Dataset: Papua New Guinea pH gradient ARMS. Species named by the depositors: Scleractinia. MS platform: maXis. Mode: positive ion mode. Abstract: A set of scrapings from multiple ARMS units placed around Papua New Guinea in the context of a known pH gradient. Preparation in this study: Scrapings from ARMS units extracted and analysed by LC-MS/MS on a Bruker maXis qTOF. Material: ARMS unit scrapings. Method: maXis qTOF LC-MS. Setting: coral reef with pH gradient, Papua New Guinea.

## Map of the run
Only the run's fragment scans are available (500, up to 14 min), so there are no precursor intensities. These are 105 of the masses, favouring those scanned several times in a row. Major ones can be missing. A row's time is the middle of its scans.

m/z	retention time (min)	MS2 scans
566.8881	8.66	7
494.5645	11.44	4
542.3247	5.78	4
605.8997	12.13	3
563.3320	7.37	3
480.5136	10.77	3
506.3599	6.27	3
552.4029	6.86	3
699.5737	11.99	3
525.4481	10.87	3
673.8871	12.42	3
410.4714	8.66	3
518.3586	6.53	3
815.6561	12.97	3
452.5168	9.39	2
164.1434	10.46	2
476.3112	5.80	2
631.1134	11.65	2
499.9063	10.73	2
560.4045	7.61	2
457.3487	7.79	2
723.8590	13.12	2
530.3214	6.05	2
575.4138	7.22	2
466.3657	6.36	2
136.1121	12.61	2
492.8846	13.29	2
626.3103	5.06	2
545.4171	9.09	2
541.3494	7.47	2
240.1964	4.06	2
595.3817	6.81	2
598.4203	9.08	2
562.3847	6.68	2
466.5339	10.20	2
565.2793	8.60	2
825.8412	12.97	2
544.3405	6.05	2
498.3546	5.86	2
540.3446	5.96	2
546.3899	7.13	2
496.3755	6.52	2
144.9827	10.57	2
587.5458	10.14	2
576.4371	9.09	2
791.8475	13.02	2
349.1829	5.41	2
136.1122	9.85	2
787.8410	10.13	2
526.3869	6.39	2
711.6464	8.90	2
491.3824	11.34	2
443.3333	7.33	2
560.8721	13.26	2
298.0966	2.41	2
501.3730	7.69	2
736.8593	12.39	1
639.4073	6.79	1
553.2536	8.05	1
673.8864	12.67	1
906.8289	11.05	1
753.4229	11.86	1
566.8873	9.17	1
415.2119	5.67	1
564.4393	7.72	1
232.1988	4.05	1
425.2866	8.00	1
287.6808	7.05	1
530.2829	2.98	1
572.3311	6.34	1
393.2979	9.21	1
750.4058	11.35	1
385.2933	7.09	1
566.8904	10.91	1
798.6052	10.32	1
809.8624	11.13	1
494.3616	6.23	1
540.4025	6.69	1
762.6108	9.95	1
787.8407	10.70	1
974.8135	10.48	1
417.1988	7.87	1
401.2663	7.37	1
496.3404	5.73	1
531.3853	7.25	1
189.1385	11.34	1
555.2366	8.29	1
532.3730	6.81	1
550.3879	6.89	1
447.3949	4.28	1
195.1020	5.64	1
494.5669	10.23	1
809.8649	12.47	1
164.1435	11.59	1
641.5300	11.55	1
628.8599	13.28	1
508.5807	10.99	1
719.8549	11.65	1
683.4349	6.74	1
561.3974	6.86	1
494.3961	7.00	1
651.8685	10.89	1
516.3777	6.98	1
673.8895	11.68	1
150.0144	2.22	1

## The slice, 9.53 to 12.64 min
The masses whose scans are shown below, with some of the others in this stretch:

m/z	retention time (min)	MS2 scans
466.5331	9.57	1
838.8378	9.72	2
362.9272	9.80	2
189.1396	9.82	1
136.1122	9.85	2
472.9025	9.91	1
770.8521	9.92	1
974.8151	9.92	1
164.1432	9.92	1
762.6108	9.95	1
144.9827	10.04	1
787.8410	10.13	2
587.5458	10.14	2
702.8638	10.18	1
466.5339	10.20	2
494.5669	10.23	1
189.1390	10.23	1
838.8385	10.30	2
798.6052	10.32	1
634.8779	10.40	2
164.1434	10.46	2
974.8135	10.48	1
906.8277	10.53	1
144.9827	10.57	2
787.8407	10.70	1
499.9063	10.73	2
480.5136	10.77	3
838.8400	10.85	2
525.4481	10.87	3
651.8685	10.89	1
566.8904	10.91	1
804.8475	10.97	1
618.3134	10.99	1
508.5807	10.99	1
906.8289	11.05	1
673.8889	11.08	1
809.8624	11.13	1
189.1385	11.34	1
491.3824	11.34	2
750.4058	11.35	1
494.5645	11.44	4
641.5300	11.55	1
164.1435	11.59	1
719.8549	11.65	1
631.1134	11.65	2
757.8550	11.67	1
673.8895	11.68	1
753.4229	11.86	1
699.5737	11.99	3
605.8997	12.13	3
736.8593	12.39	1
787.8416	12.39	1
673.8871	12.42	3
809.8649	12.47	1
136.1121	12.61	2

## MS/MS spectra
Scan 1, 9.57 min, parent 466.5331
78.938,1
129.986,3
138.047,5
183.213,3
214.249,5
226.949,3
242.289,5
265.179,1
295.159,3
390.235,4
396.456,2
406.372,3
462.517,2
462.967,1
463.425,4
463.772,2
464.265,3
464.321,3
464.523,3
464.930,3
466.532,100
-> Tentative composition C32H68N+. This scan alone may not settle the call.

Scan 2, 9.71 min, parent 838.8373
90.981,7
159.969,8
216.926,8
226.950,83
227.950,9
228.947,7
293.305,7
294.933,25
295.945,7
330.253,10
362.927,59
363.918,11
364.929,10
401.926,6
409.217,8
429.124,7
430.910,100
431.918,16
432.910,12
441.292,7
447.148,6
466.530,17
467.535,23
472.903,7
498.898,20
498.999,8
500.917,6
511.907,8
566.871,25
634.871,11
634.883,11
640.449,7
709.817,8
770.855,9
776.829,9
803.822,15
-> Likely salt cluster ion. This scan alone may not settle the call. (p = 0.66)

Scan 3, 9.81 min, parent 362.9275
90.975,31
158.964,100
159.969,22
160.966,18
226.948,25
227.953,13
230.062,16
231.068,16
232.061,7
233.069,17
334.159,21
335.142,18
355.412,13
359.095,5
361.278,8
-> Likely salt cluster ion. This scan alone may not settle the call. (p = 0.62)

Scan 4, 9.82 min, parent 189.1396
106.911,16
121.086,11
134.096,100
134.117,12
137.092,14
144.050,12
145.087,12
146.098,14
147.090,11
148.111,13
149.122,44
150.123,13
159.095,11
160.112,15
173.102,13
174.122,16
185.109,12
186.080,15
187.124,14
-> Tentative composition C12H17N2+. This scan alone may not settle the call. Some main peaks are unassigned, so the spectrum may be mixed.

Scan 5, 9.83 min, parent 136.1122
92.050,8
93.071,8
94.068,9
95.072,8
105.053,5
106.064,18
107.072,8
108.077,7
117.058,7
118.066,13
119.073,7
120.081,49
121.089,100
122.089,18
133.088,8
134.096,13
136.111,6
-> The ion is C9H14N+. (p = 0.92).
Assigned peaks: 136.111 = C9H14N+ precursor; 120.081 = C8H10N+ (CH4 lost); 106.064 = C7H8N+ (C2H6 lost); 93.071 = C7H9+ (C2H5N lost); 92.050 = C6H6N+ (C3H8 lost)

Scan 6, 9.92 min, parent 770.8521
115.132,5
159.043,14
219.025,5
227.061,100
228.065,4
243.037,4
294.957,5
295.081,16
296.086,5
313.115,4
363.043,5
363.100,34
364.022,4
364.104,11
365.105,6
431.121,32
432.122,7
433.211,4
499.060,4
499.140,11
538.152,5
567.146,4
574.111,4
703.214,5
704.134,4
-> Likely salt cluster ion. This scan alone may not settle the call. (p = 0.88)

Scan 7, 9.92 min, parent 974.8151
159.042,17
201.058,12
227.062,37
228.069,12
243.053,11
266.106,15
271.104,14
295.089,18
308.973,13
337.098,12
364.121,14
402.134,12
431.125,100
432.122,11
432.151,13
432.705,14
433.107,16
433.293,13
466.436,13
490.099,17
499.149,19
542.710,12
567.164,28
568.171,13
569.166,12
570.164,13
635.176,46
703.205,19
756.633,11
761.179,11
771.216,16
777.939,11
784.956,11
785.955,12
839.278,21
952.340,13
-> Tentative composition C63H108NO6+.

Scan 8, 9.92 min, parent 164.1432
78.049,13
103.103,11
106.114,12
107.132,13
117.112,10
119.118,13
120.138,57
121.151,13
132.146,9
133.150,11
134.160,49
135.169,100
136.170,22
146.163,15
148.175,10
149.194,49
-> Tentative composition C11H18N+. This scan alone may not settle the call. Some main peaks are unassigned, so the spectrum may be mixed.

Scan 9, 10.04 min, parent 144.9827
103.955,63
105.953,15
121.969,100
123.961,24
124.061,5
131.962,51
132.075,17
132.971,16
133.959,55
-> Likely inorganic or metal-containing ion. (p = 0.80)

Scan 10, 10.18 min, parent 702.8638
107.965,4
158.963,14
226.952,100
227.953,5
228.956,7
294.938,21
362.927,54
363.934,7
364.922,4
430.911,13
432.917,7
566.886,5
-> Likely salt cluster ion. (p = 0.82)

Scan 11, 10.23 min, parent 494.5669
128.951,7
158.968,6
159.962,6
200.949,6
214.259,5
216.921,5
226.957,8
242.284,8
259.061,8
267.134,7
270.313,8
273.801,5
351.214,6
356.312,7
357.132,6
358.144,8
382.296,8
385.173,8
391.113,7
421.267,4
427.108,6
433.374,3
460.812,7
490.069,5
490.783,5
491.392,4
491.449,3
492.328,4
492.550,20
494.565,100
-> Tentative composition C34H72N+.

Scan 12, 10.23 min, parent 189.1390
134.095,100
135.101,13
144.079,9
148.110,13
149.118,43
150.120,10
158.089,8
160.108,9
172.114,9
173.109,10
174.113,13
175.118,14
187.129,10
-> The ion is C12H17N2+. (p = 0.99).
Assigned peaks: 173.109 = C11H13N2+ (CH4 lost); 148.110 = C10H14N+ (C2H3N lost); 144.079 = C10H10N+ (C2H7N lost); 134.095 = C9H12N+ (C3H5N lost)

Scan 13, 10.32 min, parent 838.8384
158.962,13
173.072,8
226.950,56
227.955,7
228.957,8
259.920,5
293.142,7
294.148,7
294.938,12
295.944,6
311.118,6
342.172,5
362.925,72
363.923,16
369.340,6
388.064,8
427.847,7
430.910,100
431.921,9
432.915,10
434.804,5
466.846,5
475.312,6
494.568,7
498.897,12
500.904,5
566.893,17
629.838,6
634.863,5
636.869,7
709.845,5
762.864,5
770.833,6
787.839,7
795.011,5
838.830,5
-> Likely salt cluster ion. This scan alone may not settle the call. (p = 0.91)

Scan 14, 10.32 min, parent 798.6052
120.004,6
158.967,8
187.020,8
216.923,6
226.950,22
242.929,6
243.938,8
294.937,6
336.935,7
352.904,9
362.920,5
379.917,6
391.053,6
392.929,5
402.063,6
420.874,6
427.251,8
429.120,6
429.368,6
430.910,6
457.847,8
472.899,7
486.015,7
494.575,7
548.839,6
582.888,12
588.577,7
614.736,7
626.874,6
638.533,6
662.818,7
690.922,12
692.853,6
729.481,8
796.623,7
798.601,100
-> Tentative composition C43H85NNaO10+. This ion alone may not settle the call.

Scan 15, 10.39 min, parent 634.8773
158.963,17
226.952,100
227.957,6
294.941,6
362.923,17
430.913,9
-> Likely salt cluster ion. (p = 0.80)

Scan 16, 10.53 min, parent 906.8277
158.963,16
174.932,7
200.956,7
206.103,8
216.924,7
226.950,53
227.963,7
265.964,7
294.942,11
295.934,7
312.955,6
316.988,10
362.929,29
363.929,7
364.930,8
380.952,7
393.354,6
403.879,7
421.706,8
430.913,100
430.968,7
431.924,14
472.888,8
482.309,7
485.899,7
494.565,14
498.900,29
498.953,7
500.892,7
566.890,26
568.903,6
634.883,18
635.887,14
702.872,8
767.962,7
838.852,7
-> Likely salt cluster ion. This scan alone may not settle the call. (p = 0.88)

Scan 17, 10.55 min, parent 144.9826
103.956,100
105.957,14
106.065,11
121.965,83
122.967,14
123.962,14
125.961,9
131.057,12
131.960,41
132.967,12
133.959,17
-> Likely inorganic or metal-containing ion. (p = 0.80)

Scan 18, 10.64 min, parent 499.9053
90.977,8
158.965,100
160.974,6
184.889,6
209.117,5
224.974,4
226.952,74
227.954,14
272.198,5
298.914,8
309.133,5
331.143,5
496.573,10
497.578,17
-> Likely inorganic or metal-containing ion. (p = 0.80)

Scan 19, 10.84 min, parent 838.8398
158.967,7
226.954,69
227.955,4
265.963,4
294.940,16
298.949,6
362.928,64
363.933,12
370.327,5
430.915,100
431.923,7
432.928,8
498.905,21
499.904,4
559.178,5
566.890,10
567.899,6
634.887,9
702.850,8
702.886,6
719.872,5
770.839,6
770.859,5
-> Likely salt cluster ion. (p = 0.71)

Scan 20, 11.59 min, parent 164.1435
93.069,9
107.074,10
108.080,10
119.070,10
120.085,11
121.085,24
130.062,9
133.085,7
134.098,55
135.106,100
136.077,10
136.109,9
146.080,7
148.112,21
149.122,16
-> Likely formula C11H17N ([M+H]+, ion C11H18N+). (p = 0.96).
Assigned peaks: 148.112 = C10H14N+ (CH4 lost); 134.098 = C9H12N+ (C2H6 lost); 108.080 = C7H10N+ (C4H8 lost); 93.069 = C7H9+ (C4H9N lost)

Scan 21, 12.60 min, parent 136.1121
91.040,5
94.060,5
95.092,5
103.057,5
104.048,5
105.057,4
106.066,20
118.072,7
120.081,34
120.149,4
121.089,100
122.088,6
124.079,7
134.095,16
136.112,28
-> The ion is C9H14N+. (p = 1.00). Likely class: Pyridines and derivatives.
Assigned peaks: 136.112 = C9H14N+ precursor; 120.081 = C8H10N+ (CH4 lost); 106.066 = C7H8N+ (C2H6 lost)

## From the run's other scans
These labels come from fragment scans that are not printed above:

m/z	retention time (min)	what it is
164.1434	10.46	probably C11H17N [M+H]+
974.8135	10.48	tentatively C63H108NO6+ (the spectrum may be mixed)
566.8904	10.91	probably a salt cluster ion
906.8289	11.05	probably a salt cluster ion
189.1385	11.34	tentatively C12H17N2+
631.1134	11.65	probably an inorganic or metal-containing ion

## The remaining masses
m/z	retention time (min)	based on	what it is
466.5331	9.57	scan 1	tentatively C32H68N+
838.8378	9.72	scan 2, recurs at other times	probably a salt cluster ion (perhaps background, or a peak's tail)
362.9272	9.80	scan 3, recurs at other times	probably a salt cluster ion (perhaps background, or a peak's tail)
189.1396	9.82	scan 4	tentatively C12H17N2+ (the spectrum may be mixed)
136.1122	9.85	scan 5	C9H14N+
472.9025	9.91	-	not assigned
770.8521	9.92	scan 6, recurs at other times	probably a salt cluster ion (perhaps background, or a peak's tail)
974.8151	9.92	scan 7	tentatively C63H108NO6+
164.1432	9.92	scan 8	tentatively C11H18N+ (the spectrum may be mixed)
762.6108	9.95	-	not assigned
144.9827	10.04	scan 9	probably an inorganic or metal-containing ion
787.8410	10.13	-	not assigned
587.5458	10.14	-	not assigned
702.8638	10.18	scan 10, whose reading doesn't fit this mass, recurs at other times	not assigned (perhaps background, or a peak's tail)
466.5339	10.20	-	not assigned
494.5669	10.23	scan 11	tentatively C34H72N+
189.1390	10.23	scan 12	C12H17N2+
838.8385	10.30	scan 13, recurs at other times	probably a salt cluster ion (perhaps background, or a peak's tail)
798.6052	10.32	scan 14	tentatively C43H85NNaO10+
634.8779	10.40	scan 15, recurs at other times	probably a salt cluster ion (perhaps background, or a peak's tail)
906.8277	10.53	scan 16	probably a salt cluster ion
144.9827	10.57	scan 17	probably an inorganic or metal-containing ion
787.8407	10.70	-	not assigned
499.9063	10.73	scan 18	probably an inorganic or metal-containing ion
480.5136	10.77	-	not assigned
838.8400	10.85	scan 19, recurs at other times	probably a salt cluster ion (perhaps background, or a peak's tail)
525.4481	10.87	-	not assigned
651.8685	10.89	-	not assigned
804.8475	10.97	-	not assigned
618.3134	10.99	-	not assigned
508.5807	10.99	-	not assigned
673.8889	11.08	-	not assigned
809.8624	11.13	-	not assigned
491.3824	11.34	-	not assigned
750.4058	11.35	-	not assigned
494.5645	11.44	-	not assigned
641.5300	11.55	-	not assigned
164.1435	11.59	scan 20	probably C11H17N [M+H]+
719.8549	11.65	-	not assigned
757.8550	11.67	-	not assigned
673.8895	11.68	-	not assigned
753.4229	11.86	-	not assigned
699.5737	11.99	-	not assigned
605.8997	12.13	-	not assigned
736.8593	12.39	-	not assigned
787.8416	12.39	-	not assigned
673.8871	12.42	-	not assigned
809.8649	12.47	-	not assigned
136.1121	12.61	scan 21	C9H14N+